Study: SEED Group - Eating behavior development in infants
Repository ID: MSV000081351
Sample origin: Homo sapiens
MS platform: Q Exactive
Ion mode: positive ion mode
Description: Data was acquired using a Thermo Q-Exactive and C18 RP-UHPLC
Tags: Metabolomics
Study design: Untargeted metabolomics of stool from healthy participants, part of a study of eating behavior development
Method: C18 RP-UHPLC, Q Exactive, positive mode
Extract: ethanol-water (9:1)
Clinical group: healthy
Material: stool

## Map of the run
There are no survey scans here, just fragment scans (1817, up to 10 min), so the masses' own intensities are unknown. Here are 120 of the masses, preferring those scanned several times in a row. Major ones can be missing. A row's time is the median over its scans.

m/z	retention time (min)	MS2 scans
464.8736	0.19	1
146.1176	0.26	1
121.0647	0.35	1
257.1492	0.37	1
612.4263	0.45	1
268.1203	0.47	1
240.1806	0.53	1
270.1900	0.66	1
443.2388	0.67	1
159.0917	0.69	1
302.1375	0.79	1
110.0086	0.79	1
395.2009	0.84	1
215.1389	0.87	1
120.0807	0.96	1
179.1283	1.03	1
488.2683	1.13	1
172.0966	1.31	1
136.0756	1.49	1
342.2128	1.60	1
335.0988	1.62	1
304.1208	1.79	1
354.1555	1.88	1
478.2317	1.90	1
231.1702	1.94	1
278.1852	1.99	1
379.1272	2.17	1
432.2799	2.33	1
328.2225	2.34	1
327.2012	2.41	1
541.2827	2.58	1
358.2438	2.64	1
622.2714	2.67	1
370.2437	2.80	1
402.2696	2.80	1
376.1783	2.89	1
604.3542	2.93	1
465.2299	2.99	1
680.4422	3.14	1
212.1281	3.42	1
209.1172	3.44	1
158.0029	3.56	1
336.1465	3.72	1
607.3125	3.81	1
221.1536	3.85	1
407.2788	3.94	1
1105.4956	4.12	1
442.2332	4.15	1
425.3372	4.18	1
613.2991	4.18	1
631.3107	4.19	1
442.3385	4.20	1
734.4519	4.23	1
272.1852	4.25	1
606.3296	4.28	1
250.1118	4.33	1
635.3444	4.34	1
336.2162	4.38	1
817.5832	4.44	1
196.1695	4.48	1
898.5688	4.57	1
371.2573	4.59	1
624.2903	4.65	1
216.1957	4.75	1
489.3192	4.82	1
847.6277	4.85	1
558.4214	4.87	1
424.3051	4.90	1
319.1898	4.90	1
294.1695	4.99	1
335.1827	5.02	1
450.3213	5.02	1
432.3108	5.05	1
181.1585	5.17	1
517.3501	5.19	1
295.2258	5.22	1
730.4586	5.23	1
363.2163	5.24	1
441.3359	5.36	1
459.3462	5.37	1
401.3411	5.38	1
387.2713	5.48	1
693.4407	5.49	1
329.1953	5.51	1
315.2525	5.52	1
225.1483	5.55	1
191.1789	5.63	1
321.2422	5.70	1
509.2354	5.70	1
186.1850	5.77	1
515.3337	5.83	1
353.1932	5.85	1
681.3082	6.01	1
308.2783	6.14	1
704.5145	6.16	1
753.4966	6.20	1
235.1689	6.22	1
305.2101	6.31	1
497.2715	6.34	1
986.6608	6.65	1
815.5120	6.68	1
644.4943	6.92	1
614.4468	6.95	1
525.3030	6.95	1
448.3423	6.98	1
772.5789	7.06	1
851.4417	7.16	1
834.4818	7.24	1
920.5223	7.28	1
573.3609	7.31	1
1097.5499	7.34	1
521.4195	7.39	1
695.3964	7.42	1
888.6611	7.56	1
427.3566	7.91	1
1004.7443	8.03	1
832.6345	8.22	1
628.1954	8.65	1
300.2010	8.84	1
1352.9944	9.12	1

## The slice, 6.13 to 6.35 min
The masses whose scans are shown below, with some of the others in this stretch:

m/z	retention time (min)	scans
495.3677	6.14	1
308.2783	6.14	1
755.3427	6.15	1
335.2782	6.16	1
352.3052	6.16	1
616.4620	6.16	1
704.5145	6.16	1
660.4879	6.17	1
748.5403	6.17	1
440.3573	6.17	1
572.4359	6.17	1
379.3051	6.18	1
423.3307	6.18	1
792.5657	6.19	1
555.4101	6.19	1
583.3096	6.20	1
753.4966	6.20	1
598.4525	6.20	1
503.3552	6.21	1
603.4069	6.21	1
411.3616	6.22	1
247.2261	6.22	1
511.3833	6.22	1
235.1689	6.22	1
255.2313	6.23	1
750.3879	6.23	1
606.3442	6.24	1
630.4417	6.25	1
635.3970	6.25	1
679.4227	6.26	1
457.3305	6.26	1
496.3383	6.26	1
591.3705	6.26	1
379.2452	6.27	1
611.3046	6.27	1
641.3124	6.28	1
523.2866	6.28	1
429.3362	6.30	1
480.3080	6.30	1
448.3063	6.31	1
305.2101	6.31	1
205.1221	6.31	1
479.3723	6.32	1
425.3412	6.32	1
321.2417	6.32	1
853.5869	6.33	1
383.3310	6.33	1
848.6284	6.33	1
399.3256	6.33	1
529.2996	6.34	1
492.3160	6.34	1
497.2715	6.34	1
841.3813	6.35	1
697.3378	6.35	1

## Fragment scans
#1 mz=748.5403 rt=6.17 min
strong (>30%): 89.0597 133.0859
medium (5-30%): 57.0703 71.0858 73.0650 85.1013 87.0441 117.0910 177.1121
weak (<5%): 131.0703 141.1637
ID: Tentatively CCCCCCCCCCOCCOCCOCCOCCOCCOCCOCCOCCOCCOCCOCCOCCOCCO or a related isomer (C36H74O14, [M+NH4]+). Estimated probability 0.61. Likely class: Organooxygen compounds.
Fragment ions: m/z 57.0703 C4H9+ | m/z 71.0858 C5H11+ | m/z 73.0650 C4H9O+ | m/z 85.1013 C6H13+ | m/z 87.0441 C4H7O2+ | m/z 89.0597 C4H9O2+ | m/z 117.0910 C6H13O2+ | m/z 133.0859 C6H13O3+ | m/z 177.1121 C8H17O4+

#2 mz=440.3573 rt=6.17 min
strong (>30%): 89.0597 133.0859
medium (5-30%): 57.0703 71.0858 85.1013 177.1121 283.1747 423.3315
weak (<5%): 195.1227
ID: Tentatively CCCCCCCCCCOCCOCCOCCOCCOCCOCCO or a related isomer (C22H46O7, [M+NH4]+). Estimated probability 0.64. Likely class: Organooxygen compounds.
Fragment ions: m/z 57.0703 C4H9+ | m/z 71.0858 C5H11+ | m/z 85.1013 C6H13+ | m/z 89.0597 C4H9O2+ | m/z 133.0859 C6H13O3+ | m/z 177.1121 C8H17O4+ | m/z 283.1747 C12H27O7+ | m/z 423.3315 C22H47O7+ loss of NH3

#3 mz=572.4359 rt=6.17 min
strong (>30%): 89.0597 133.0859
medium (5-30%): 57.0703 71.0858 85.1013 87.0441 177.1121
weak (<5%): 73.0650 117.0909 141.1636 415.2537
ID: Tentatively CCCCCCCCCCOCCOCCOCCOCCOCCOCCOCCOCCOCCO or a related isomer (C28H58O10, [M+NH4]+). Estimated probability 0.54. Likely class: Organooxygen compounds.
Fragment ions: m/z 57.0703 C4H9+ | m/z 71.0858 C5H11+ | m/z 85.1013 C6H13+ | m/z 87.0441 C4H7O2+ | m/z 89.0597 C4H9O2+ | m/z 133.0859 C6H13O3+ | m/z 177.1121 C8H17O4+ | m/z 415.2537 C18H39O10+

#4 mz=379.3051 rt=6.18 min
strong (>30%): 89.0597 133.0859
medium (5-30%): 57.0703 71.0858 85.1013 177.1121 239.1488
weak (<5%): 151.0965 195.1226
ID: Tentatively 2-[2-[2-[2-(2-decoxyethoxy)ethoxy]ethoxy]ethoxy]ethanol, CCCCCCCCCCOCCOCCOCCOCCOCCO or a related isomer (C20H42O6, [M+H]+). Estimated probability 0.63. Likely class: Organooxygen compounds.
Fragment ions: m/z 57.0703 C4H9+ | m/z 71.0858 C5H11+ | m/z 85.1013 C6H13+ | m/z 89.0597 C4H9O2+ | m/z 133.0859 C6H13O3+ | m/z 151.0965 C6H15O4+ | m/z 177.1121 C8H17O4+ | m/z 195.1226 C8H19O5+ | m/z 239.1488 C10H23O6+

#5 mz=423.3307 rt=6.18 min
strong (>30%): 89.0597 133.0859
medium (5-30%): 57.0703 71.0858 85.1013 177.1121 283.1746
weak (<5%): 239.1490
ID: Elutes with scan 2, and together they fit one molecule, C22H46O7, as [M+NH4]+ there and [M+H]+ here. Tentatively CCCCCCCCCCOCCOCCOCCOCCOCCOCCO or a related isomer (C22H46O7, [M+H]+). Estimated probability 0.60. Likely class: Organooxygen compounds.
Fragment ions: m/z 57.0703 C4H9+ | m/z 71.0858 C5H11+ | m/z 85.1013 C6H13+ | m/z 89.0597 C4H9O2+ | m/z 133.0859 C6H13O3+ | m/z 177.1121 C8H17O4+ | m/z 283.1746 C12H27O7+

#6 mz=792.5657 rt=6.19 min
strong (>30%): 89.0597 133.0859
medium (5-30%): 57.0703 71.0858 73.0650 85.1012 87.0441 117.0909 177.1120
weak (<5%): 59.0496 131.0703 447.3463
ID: [M+NH4]+ of C38H78O15; probably CCCCCCCCCCOCCOCCOCCOCCOCCOCCOCCOCCOCCOCCOCCOCCOCCOCCO or a near isomer. Estimated probability 0.71. Likely class: Organooxygen compounds.
Fragment ions: m/z 57.0703 C4H9+ | m/z 71.0858 C5H11+ | m/z 73.0650 C4H9O+ | m/z 85.1012 C6H13+ | m/z 87.0441 C4H7O2+ | m/z 89.0597 C4H9O2+ | m/z 117.0909 C6H13O2+ | m/z 131.0703 C6H11O3+ | m/z 133.0859 C6H13O3+ | m/z 177.1120 C8H17O4+

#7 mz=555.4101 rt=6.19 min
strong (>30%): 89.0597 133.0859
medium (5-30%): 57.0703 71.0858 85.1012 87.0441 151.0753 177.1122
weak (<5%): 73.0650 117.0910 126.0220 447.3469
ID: Appears at about the same time as scan 3, and together they fit one molecule, C28H58O10, as [M+NH4]+ there and [M+H]+ here. Tentatively CCCCCCCCCCOCCOCCOCCOCCOCCOCCOCCOCCOCCO or a related isomer (C28H58O10, [M+H]+). Estimated probability 0.52. Likely class: Organooxygen compounds.
Fragment ions: m/z 57.0703 C4H9+ | m/z 71.0858 C5H11+ | m/z 73.0650 C4H9O+ | m/z 85.1012 C6H13+ | m/z 87.0441 C4H7O2+ | m/z 89.0597 C4H9O2+ | m/z 133.0859 C6H13O3+ | m/z 151.0753 C9H11O2+ | m/z 177.1122 C8H17O4+

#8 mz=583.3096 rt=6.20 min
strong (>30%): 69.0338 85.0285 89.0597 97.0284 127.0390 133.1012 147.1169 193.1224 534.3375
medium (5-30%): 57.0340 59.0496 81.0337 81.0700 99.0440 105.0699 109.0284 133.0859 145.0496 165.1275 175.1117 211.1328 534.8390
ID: Ion formula C30H47O11+; adduct and structure open. Estimated probability 0.99.
Fragment ions: m/z 57.0340 C3H5O+ | m/z 59.0496 C3H7O+ | m/z 69.0338 C4H5O+ | m/z 81.0337 C5H5O+ | m/z 81.0700 C6H9+ | m/z 85.0285 C4H5O2+ | m/z 89.0597 C4H9O2+ | m/z 97.0284 C5H5O2+ | m/z 99.0440 C5H7O2+ | m/z 105.0699 C8H9+ | m/z 109.0284 C6H5O2+ | m/z 127.0390 C6H7O3+ | m/z 133.0859 C6H13O3+ | m/z 133.1012 C10H13+ | m/z 145.0496 C6H9O4+ | m/z 147.1169 C11H15+ | m/z 165.1275 C11H17O+ | m/z 175.1117 C12H15O+ | m/z 193.1224 C12H17O2+ | m/z 211.1328 C12H19O3+

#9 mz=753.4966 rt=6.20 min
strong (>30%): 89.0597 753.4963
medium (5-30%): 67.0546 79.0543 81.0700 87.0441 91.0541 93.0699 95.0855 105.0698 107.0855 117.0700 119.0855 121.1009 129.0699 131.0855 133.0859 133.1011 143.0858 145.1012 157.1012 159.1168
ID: Elutes with scan 1, and together they fit one molecule, C36H74O14, as [M+NH4]+ there and [M+Na]+ here. That would make the ion C36H74NaO14+.
Fragment ions: m/z 67.0546 C5H7+ | m/z 79.0543 C6H7+ | m/z 81.0700 C6H9+ | m/z 87.0441 C4H7O2+ | m/z 89.0597 C4H9O2+ | m/z 91.0541 C7H7+ | m/z 93.0699 C7H9+ | m/z 95.0855 C7H11+ | m/z 105.0698 C8H9+ | m/z 107.0855 C8H11+ | m/z 117.0700 C9H9+ | m/z 119.0855 C9H11+ | m/z 129.0699 C10H9+ | m/z 131.0855 C10H11+ | m/z 133.0859 C6H13O3+ | m/z 133.1011 C10H13+ | m/z 143.0858 C11H11+ | m/z 145.1012 C11H13+ | m/z 157.1012 C12H13+ | m/z 159.1168 C12H15+ | m/z 753.4963 C36H74NaO14+ (precursor)

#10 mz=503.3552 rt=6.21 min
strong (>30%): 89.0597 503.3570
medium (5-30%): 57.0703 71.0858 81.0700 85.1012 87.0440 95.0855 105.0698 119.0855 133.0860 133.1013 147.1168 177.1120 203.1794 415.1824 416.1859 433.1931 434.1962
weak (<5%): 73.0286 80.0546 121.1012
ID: Likely formula C25H52O8 ([M+Na]+, ion C25H52NaO8+). Estimated probability 0.85. Likely class: Organooxygen compounds. Another ion of the same compound would help confirm this.
Fragment ions: m/z 57.0703 C4H9+ | m/z 71.0858 C5H11+ | m/z 73.0286 C3H5O2+ | m/z 81.0700 C6H9+ | m/z 85.1012 C6H13+ | m/z 87.0440 C4H7O2+ | m/z 89.0597 C4H9O2+ | m/z 95.0855 C7H11+ | m/z 105.0698 C8H9+ | m/z 119.0855 C9H11+ | m/z 133.0860 C6H13O3+ | m/z 133.1013 C10H13+ | m/z 147.1168 C11H15+ | m/z 177.1120 C8H17O4+ | m/z 203.1794 C15H23+ | m/z 503.3570 C25H52NaO8+ (precursor)

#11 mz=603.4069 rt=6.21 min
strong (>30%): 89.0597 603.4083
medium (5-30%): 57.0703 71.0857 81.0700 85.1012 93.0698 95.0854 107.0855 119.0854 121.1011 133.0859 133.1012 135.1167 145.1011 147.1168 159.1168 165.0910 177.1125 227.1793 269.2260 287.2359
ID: Ion formula probably C32H59O10+. Another ion of the same compound would help confirm this. Estimated probability 0.58.
Fragment ions: m/z 57.0703 C4H9+ | m/z 71.0857 C5H11+ | m/z 81.0700 C6H9+ | m/z 85.1012 C6H13+ | m/z 89.0597 C4H9O2+ | m/z 93.0698 C7H9+ | m/z 95.0854 C7H11+ | m/z 107.0855 C8H11+ | m/z 119.0854 C9H11+ | m/z 133.0859 C6H13O3+ | m/z 133.1012 C10H13+ | m/z 135.1167 C10H15+ | m/z 145.1011 C11H13+ | m/z 147.1168 C11H15+ | m/z 159.1168 C12H15+ | m/z 165.0910 C10H13O2+ | m/z 177.1125 C8H17O4+ | m/z 227.1793 C17H23+ | m/z 269.2260 C20H29+ | m/z 287.2359 C20H31O+ | m/z 603.4083 C32H59O10+ (precursor)

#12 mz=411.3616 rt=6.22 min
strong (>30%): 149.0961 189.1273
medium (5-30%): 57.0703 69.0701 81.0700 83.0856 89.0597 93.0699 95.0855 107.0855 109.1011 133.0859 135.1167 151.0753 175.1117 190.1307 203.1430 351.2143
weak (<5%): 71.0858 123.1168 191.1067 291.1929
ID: Tentatively CC(C)=CCCC(C)CCCC(C)=CCCC1(C)CCc2cc(C)c(C)c(C)c2O1 or a related isomer (C29H46O, [M+H]+). Estimated probability 0.51. Likely class: Prenol lipids.
Chance of each structure: CC(C)=CCCC(C)CCCC(C)=CCCC1(C)CCc2cc(C)c(C)c(C)c2O1 as [M+H]+ (0.09) | CC(C)=CCCC(C)CCCC(C)CCCC1(C)CCc2c(C)c(O)c(C)c(C)c2O1 as [M+H-H2O]+ (0.06) | CC(C)=CCCC(C)CCCC(C)=CCCC1(C)CCc2c(C)cc(C)c(C)c2O1 as [M+H]+ (in silico) (0.03) | none of these (0.82)
Fragment ions: m/z 57.0703 C4H9+ | m/z 69.0701 C5H9+ | m/z 71.0858 C5H11+ | m/z 81.0700 C6H9+ | m/z 83.0856 C6H11+ | m/z 93.0699 C7H9+ | m/z 95.0855 C7H11+ | m/z 107.0855 C8H11+ | m/z 109.1011 C8H13+ | m/z 123.1168 C9H15+ | m/z 135.1167 C10H15+ | m/z 149.0961 C10H13O+ | m/z 175.1117 C12H15O+ | m/z 189.1273 C13H17O+ | m/z 203.1430 C14H19O+

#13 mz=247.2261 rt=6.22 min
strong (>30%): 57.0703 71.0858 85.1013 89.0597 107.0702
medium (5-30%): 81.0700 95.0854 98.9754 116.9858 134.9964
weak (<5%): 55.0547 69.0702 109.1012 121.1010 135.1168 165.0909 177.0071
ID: Tentatively 2-(2-decoxyethoxy)ethanol, CCCCCCCCCCOCCOCCO or a related isomer (C14H30O3, [M+H]+). Estimated probability 0.68. Likely class: Organooxygen compounds.
Fragment ions: m/z 57.0703 C4H9+ | m/z 71.0858 C5H11+ | m/z 81.0700 C6H9+ | m/z 85.1013 C6H13+ | m/z 95.0854 C7H11+ | m/z 107.0702 C4H11O3+ | m/z 135.1168 C10H15+

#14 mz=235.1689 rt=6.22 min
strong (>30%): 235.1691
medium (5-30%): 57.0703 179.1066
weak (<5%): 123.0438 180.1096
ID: [M+H]+ of C15H22O2, probably 3,5-Ditert-butyl-4-hydroxybenzaldehyde, CC(C)(C)c1cc(C=O)cc(C(C)(C)C)c1O. Estimated probability 0.88.
Chance of each structure for C15H22O2 [M+H]+: 3,5-Ditert-butyl-4-hydroxybenzaldehyde, CC(C)(C)c1cc(C=O)cc(C(C)(C)C)c1O (0.88) | 3,5-Di-tert-butylsalicylaldehyde, CC(C)(C)c1cc(C=O)c(O)c(C(C)(C)C)c1 (0.06) | none of these (0.06)
Fragment ions: m/z 57.0703 C4H9+ from *C(C)(C)C | m/z 123.0438 C7H7O2+ | m/z 179.1066 C11H15O2+ from *c1cc(C=O)cc(C(C)(C)C)c1O | m/z 235.1691 C15H23O2+ (precursor)

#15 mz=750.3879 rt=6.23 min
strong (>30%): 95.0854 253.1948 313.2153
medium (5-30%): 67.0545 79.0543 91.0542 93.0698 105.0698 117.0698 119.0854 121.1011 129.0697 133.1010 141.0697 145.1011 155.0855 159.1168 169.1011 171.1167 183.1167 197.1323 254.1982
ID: Low-mass fragments fit 171.1167 C13H15+, 169.1011 C13H13+, 159.1168 C12H15+, 155.0855 C12H11+, 145.1011 C11H13+, 141.0697 C11H9+, 133.1010 C10H13+, 129.0697 C10H9+, 119.0854 C9H11+, 117.0698 C9H9+, 105.0698 C8H9+, 95.0854 C7H11+, 93.0698 C7H9+, 91.0542 C7H7+, 79.0543 C6H7+, 67.0545 C5H7+. Formula candidates: C35H60NO16+ 0.29.

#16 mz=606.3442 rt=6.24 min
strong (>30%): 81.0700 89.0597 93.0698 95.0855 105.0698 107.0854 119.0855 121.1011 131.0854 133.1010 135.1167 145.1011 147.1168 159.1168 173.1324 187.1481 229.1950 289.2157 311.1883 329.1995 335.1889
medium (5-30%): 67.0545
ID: Low-mass fragments fit 173.1324 C13H17+, 159.1168 C12H15+, 147.1168 C11H15+, 145.1011 C11H13+, 135.1167 C10H15+, 133.1010 C10H13+, 131.0854 C10H11+, 119.0855 C9H11+, 107.0854 C8H11+, 105.0698 C8H9+, 95.0855 C7H11+, 93.0698 C7H9+, 89.0597 C4H9O2+, 81.0700 C6H9+, 67.0545 C5H7+.

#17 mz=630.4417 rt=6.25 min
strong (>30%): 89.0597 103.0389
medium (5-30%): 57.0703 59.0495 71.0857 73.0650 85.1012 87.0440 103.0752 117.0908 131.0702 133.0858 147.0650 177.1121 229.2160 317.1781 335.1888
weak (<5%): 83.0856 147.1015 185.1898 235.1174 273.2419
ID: Tentatively CCCCCCCCCCOCCOCCOCCOCCOCCOCCOCCOCCOCCOCC(=O)O or a related isomer (C30H60O12, [M+NH4]+). Estimated probability 0.70. Likely class: Carboxylic acids and derivatives.
Fragment ions: m/z 57.0703 C4H9+ | m/z 59.0495 C3H7O+ | m/z 71.0857 C5H11+ | m/z 73.0650 C4H9O+ | m/z 85.1012 C6H13+ | m/z 87.0440 C4H7O2+ | m/z 89.0597 C4H9O2+ | m/z 103.0389 C4H7O3+ | m/z 103.0752 C5H11O2+ | m/z 117.0908 C6H13O2+ | m/z 131.0702 C6H11O3+ | m/z 133.0858 C6H13O3+ | m/z 147.0650 C6H11O4+ | m/z 177.1121 C8H17O4+ | m/z 229.2160 C14H29O2+

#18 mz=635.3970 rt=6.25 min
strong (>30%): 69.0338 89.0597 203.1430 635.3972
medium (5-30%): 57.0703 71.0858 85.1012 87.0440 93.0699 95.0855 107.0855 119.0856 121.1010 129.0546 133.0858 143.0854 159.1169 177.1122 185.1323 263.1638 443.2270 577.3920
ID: Appears at about the same time as scan 17, and together they fit one molecule, C30H60O12, as [M+NH4]+ there and [M+Na]+ here. Tentatively CCCCCCCCCCOCCOCCOCCOCCOCCOCCOCCOCCOCCOCC(=O)O or a related isomer (C30H60O12, [M+Na]+). Estimated probability 0.64. Likely class: Carboxylic acids and derivatives. Another ion of the same compound would help confirm this.
Fragment ions: m/z 57.0703 C4H9+ | m/z 69.0338 C4H5O+ | m/z 71.0858 C5H11+ | m/z 85.1012 C6H13+ | m/z 87.0440 C4H7O2+ | m/z 89.0597 C4H9O2+ | m/z 93.0699 C7H9+ | m/z 95.0855 C7H11+ | m/z 107.0855 C8H11+ | m/z 119.0856 C9H11+ | m/z 129.0546 C6H9O3+ | m/z 133.0858 C6H13O3+ | m/z 143.0854 C11H11+ | m/z 159.1169 C12H15+ | m/z 177.1122 C8H17O4+ | m/z 185.1323 C14H17+ | m/z 203.1430 C14H19O+ | m/z 263.1638 C16H23O3+ | m/z 635.3972 C30H60NaO12+ (precursor)

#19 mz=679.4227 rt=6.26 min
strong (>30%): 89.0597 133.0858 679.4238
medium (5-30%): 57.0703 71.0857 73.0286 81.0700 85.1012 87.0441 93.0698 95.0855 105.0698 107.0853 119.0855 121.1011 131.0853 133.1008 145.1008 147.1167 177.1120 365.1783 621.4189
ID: Likely formula C32H64O13 ([M+Na]+, ion C32H64NaO13+). Another ion of the same compound would help confirm this. Estimated probability 0.82.
Fragment ions: m/z 57.0703 C4H9+ | m/z 71.0857 C5H11+ | m/z 73.0286 C3H5O2+ | m/z 81.0700 C6H9+ | m/z 85.1012 C6H13+ | m/z 87.0441 C4H7O2+ | m/z 89.0597 C4H9O2+ | m/z 93.0698 C7H9+ | m/z 95.0855 C7H11+ | m/z 105.0698 C8H9+ | m/z 107.0853 C8H11+ | m/z 119.0855 C9H11+ | m/z 131.0853 C10H11+ | m/z 133.0858 C6H13O3+ | m/z 133.1008 C10H13+ | m/z 145.1008 C11H13+ | m/z 147.1167 C11H15+ | m/z 177.1120 C8H17O4+ | m/z 365.1783 C14H30NaO9+ | m/z 679.4238 C32H64NaO13+ (precursor)

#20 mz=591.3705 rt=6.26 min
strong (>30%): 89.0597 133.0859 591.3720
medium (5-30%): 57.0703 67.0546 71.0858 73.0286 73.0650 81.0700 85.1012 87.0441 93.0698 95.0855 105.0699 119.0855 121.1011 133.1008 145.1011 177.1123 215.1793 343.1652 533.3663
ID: Ion formula probably C28H56NaO11+. Another ion of the same compound would help confirm this. Estimated probability 0.62.
Fragment ions: m/z 57.0703 C4H9+ | m/z 67.0546 C5H7+ | m/z 71.0858 C5H11+ | m/z 73.0286 C3H5O2+ | m/z 73.0650 C4H9O+ | m/z 81.0700 C6H9+ | m/z 85.1012 C6H13+ | m/z 87.0441 C4H7O2+ | m/z 89.0597 C4H9O2+ | m/z 93.0698 C7H9+ | m/z 95.0855 C7H11+ | m/z 105.0699 C8H9+ | m/z 119.0855 C9H11+ | m/z 133.0859 C6H13O3+ | m/z 133.1008 C10H13+ | m/z 145.1011 C11H13+ | m/z 177.1123 C8H17O4+ | m/z 215.1793 C16H23+ | m/z 591.3720 C28H56NaO11+ (precursor)

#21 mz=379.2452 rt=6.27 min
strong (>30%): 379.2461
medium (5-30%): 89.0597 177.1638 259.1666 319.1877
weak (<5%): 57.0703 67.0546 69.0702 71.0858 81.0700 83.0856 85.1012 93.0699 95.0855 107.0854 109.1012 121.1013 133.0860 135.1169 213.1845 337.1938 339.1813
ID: Likely formula C20H36O5 ([M+Na]+, ion C20H36NaO5+). Estimated probability 0.75.
Fragment ions: m/z 57.0703 C4H9+ | m/z 67.0546 C5H7+ | m/z 69.0702 C5H9+ | m/z 71.0858 C5H11+ | m/z 81.0700 C6H9+ | m/z 83.0856 C6H11+ | m/z 85.1012 C6H13+ | m/z 93.0699 C7H9+ | m/z 95.0855 C7H11+ | m/z 107.0854 C8H11+ | m/z 109.1012 C8H13+ | m/z 135.1169 C10H15+ | m/z 177.1638 C13H21+ | m/z 213.1845 C13H25O2+ | m/z 259.1666 C15H24NaO2+ | m/z 319.1877 C17H28NaO4+ loss of C3H8O | m/z 379.2461 C20H36NaO5+ (precursor)

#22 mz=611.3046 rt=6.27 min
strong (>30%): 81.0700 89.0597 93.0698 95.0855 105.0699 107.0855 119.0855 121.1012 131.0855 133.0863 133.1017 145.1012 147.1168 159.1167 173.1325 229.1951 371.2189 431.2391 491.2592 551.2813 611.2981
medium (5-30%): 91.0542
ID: Low-mass fragments fit 173.1325 C13H17+, 159.1167 C12H15+, 147.1168 C11H15+, 145.1012 C11H13+, 133.1017 C10H13+, 133.0863 C6H13O3+, 131.0855 C10H11+, 119.0855 C9H11+, 107.0855 C8H11+, 105.0699 C8H9+, 95.0855 C7H11+, 93.0698 C7H9+, 91.0542 C7H7+, 89.0597 C4H9O2+, 81.0700 C6H9+. Formula candidates: C29H48NaO12+ 0.10.

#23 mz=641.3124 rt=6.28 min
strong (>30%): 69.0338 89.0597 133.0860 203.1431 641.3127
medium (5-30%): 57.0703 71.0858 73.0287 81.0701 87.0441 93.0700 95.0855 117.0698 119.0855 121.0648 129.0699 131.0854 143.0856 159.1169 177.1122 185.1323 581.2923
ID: Losses from the precursor: C2H4O2 to 581.2923. Low-mass fragments fit 159.1169 C12H15+, 143.0856 C11H11+, 133.0860 C6H13O3+, 131.0854 C10H11+, 129.0699 C10H9+, 121.0648 C8H9O+, 119.0855 C9H11+, 117.0698 C9H9+, 95.0855 C7H11+, 93.0700 C7H9+, 89.0597 C4H9O2+, 87.0441 C4H7O2+, 81.0701 C6H9+, 73.0287 C3H5O2+, 71.0858 C5H11+, 69.0338 C4H5O+, 57.0703 C4H9+. Formula candidates: C27H49N2O15+ 0.24.

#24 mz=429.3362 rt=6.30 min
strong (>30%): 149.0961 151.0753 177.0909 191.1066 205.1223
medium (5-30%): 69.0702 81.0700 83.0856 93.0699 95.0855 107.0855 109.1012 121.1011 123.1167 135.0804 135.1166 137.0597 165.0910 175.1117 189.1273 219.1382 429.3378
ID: Ion formula C28H45O3+; adduct and structure open. Estimated probability 0.99. Likely class: Prenol lipids.
Fragment ions: m/z 69.0702 C5H9+ | m/z 81.0700 C6H9+ | m/z 83.0856 C6H11+ | m/z 93.0699 C7H9+ | m/z 95.0855 C7H11+ | m/z 107.0855 C8H11+ | m/z 109.1012 C8H13+ | m/z 123.1167 C9H15+ | m/z 135.0804 C9H11O+ | m/z 135.1166 C10H15+ | m/z 137.0597 C8H9O2+ | m/z 149.0961 C10H13O+ | m/z 151.0753 C9H11O2+ | m/z 165.0910 C10H13O2+ | m/z 175.1117 C12H15O+ | m/z 177.0909 C11H13O2+ | m/z 189.1273 C13H17O+ | m/z 191.1066 C12H15O2+ | m/z 205.1223 C13H17O2+ | m/z 219.1382 C14H19O2+ | m/z 429.3378 C28H45O3+ (precursor)

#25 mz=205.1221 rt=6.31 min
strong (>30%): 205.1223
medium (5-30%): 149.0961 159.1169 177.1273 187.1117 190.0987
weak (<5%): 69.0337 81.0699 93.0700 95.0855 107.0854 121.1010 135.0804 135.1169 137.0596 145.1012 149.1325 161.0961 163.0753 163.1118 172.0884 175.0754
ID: Ion formula C13H17O2+; adduct and structure open. Possibly formed in the source. Estimated probability 1.00.
Fragment ions: m/z 69.0337 C4H5O+ | m/z 81.0699 C6H9+ | m/z 93.0700 C7H9+ | m/z 95.0855 C7H11+ | m/z 107.0854 C8H11+ loss of C5H6O2 | m/z 135.0804 C9H11O+ loss of C4H6O | m/z 135.1169 C10H15+ loss of C3H2O2 | m/z 137.0596 C8H9O2+ loss of C5H8 | m/z 145.1012 C11H13+ loss of C2H4O2 | m/z 149.0961 C10H13O+ loss of C3H4O | m/z 149.1325 C11H17+ loss of C2O2 | m/z 159.1169 C12H15+ loss of CH2O2 | m/z 161.0961 C11H13O+ loss of C2H4O | m/z 163.0753 C10H11O2+ loss of C3H6 | m/z 163.1118 C11H15O+ loss of C2H2O | m/z 172.0884 C12H12O+• | m/z 175.0754 C11H11O2+ loss of C2H6 | m/z 177.1273 C12H17O+ loss of CO | m/z 187.1117 C13H15O+ loss of H2O | m/z 190.0987 C12H14O2+• | m/z 205.1223 C13H17O2+ (precursor)

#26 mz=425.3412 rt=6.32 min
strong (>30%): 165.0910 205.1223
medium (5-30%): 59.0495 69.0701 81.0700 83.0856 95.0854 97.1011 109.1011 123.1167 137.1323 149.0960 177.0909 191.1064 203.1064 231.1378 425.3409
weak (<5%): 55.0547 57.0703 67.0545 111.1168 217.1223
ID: Ion formula C29H45O2+; adduct and structure open. Estimated probability 1.00. Likely class: Prenol lipids.
Fragment ions: m/z 55.0547 C4H7+ | m/z 57.0703 C4H9+ | m/z 59.0495 C3H7O+ | m/z 67.0545 C5H7+ | m/z 69.0701 C5H9+ | m/z 81.0700 C6H9+ | m/z 83.0856 C6H11+ | m/z 95.0854 C7H11+ | m/z 97.1011 C7H13+ | m/z 109.1011 C8H13+ | m/z 111.1168 C8H15+ | m/z 123.1167 C9H15+ | m/z 137.1323 C10H17+ | m/z 149.0960 C10H13O+ | m/z 165.0910 C10H13O2+ | m/z 177.0909 C11H13O2+ | m/z 191.1064 C12H15O2+ | m/z 203.1064 C13H15O2+ | m/z 205.1223 C13H17O2+ | m/z 217.1223 C14H17O2+ | m/z 231.1378 C15H19O2+ | m/z 425.3409 C29H45O2+ (precursor)

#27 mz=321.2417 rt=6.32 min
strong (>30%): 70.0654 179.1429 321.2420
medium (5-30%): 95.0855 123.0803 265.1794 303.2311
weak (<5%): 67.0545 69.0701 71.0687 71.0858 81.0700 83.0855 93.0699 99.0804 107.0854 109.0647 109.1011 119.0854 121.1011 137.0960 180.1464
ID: Losses from the precursor: H2O to 303.2311, C4H8 to 265.1794. Low-mass fragments fit 123.0803 C8H11O+, 119.0854 C9H11+, 109.1011 C8H13+, 109.0647 C7H9O+, 107.0854 C8H11+, 95.0855 C7H11+, 93.0699 C7H9+, 81.0700 C6H9+, 71.0858 C5H11+, 70.0654 C4H8N+, 69.0701 C5H9+.

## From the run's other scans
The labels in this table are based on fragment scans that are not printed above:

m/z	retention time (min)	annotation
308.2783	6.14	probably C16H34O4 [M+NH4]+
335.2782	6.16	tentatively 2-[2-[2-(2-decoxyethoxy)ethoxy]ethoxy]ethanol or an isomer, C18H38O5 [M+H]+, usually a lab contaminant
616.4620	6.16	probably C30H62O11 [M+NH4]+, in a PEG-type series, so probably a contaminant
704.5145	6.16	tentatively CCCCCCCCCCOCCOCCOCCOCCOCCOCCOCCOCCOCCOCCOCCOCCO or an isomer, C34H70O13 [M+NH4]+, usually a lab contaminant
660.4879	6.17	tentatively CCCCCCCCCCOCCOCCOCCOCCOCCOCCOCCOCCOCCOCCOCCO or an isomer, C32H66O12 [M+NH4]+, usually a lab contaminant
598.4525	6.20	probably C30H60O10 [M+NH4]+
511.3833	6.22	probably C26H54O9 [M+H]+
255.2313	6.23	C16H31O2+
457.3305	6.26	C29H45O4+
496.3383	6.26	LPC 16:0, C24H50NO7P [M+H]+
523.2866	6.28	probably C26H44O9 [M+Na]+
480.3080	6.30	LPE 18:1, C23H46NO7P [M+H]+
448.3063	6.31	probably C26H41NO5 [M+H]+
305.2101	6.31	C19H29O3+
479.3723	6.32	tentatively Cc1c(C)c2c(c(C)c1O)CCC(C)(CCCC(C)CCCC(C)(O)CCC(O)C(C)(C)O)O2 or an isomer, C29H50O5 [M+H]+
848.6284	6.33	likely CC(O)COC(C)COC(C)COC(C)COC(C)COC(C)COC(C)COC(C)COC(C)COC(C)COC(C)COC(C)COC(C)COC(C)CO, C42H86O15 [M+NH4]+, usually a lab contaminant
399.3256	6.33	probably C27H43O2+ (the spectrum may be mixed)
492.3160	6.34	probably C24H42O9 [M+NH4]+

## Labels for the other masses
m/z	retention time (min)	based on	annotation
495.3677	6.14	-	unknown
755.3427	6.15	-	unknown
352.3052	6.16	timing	probably [M+NH4]+ of the molecule that gives 335.2782 (C18H38O5), usually a lab contaminant
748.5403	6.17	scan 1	tentatively CCCCCCCCCCOCCOCCOCCOCCOCCOCCOCCOCCOCCOCCOCCOCCOCCO or an isomer, C36H74O14 [M+NH4]+, usually a lab contaminant
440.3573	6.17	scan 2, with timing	probably [M+NH4]+ of the molecule that gives 423.3307 (tentatively CCCCCCCCCCOCCOCCOCCOCCOCCOCCO or an isomer), usually a lab contaminant
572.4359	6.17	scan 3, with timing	probably [M+NH4]+ of the molecule that gives 555.4101 (tentatively CCCCCCCCCCOCCOCCOCCOCCOCCOCCOCCOCCOCCO or an isomer), usually a lab contaminant
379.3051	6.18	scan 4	tentatively 2-[2-[2-[2-(2-decoxyethoxy)ethoxy]ethoxy]ethoxy]ethanol or an isomer, C20H42O6 [M+H]+, usually a lab contaminant
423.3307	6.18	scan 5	tentatively CCCCCCCCCCOCCOCCOCCOCCOCCOCCO or an isomer, C22H46O7 [M+H]+, usually a lab contaminant
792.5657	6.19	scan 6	likely CCCCCCCCCCOCCOCCOCCOCCOCCOCCOCCOCCOCCOCCOCCOCCOCCOCCO or an isomer, C38H78O15 [M+NH4]+, usually a lab contaminant
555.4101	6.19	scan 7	tentatively CCCCCCCCCCOCCOCCOCCOCCOCCOCCOCCOCCOCCO or an isomer, C28H58O10 [M+H]+, usually a lab contaminant
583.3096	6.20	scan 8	C30H47O11+
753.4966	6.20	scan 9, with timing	probably [M+Na]+ of the molecule that gives 748.5403 (C36H74O14), usually a lab contaminant
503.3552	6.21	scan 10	probably C25H52O8 [M+Na]+
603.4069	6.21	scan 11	tentatively C32H59O10+
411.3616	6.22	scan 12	tentatively CC(C)=CCCC(C)CCCC(C)=CCCC1(C)CCc2cc(C)c(C)c(C)c2O1 or an isomer, C29H46O [M+H]+
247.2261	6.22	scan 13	tentatively 2-(2-decoxyethoxy)ethanol or an isomer, C14H30O3 [M+H]+, usually a lab contaminant
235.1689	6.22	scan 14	likely 3,5-Ditert-butyl-4-hydroxybenzaldehyde, C15H22O2 [M+H]+, usually a lab contaminant
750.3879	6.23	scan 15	unknown
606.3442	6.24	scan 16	unknown
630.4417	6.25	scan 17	tentatively CCCCCCCCCCOCCOCCOCCOCCOCCOCCOCCOCCOCCOCC(=O)O or an isomer, C30H60O12 [M+NH4]+, usually a lab contaminant
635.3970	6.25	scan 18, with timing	probably [M+Na]+ of the molecule that gives 630.4417 (C30H60O12), usually a lab contaminant
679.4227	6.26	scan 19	probably C32H64O13 [M+Na]+
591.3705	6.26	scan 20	tentatively C28H56NaO11+
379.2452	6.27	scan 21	probably C20H36O5 [M+Na]+
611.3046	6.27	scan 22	unknown
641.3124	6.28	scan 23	unknown
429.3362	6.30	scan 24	C28H45O3+
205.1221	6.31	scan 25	C13H17O2+
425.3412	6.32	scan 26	C29H45O2+
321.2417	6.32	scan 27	unknown
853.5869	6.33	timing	probably [M+Na]+ of the molecule that gives 848.6284 (C42H86O15), usually a lab contaminant
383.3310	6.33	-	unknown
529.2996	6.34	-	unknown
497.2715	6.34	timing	probably [M+Na]+ of the molecule that gives 492.3160 (C24H42O9)
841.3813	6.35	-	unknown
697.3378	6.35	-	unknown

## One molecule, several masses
- At 6.16 min, 2 masses probably come from one molecule, tentatively 2-[2-[2-(2-decoxyethoxy)ethoxy]ethoxy]ethanol or an isomer (C18H38O5), usually a lab contaminant: 335.2782 [M+H]+ and 352.3052 [M+NH4]+.
- At 6.17 min, 2 masses probably come from one molecule, tentatively CCCCCCCCCCOCCOCCOCCOCCOCCOCCOCCOCCOCCOCCOCCOCCOCCO or an isomer (C36H74O14), usually a lab contaminant: 748.5403 [M+NH4]+ and 753.4966 [M+Na]+.
- At 6.18 min, 2 masses probably come from one molecule, tentatively CCCCCCCCCCOCCOCCOCCOCCOCCOCCO or an isomer (C22H46O7), usually a lab contaminant: 423.3307 [M+H]+ and 440.3573 [M+NH4]+.
- At 6.19 min, 2 masses probably come from one molecule, tentatively CCCCCCCCCCOCCOCCOCCOCCOCCOCCOCCOCCOCCO or an isomer (C28H58O10), usually a lab contaminant: 555.4101 [M+H]+ and 572.4359 [M+NH4]+.
- At 6.25 min, 2 masses probably come from one molecule, tentatively CCCCCCCCCCOCCOCCOCCOCCOCCOCCOCCOCCOCCOCC(=O)O or an isomer (C30H60O12), usually a lab contaminant: 630.4417 [M+NH4]+ and 635.3970 [M+Na]+.
- At 6.33 min, 2 masses probably come from one molecule, likely CC(O)COC(C)COC(C)COC(C)COC(C)COC(C)COC(C)COC(C)COC(C)COC(C)COC(C)COC(C)COC(C)COC(C)CO (C42H86O15), usually a lab contaminant: 848.6284 [M+NH4]+ and 853.5869 [M+Na]+.
- At 6.34 min, 2 masses probably come from one molecule, C24H42O9: 492.3160 [M+NH4]+ and 497.2715 [M+Na]+.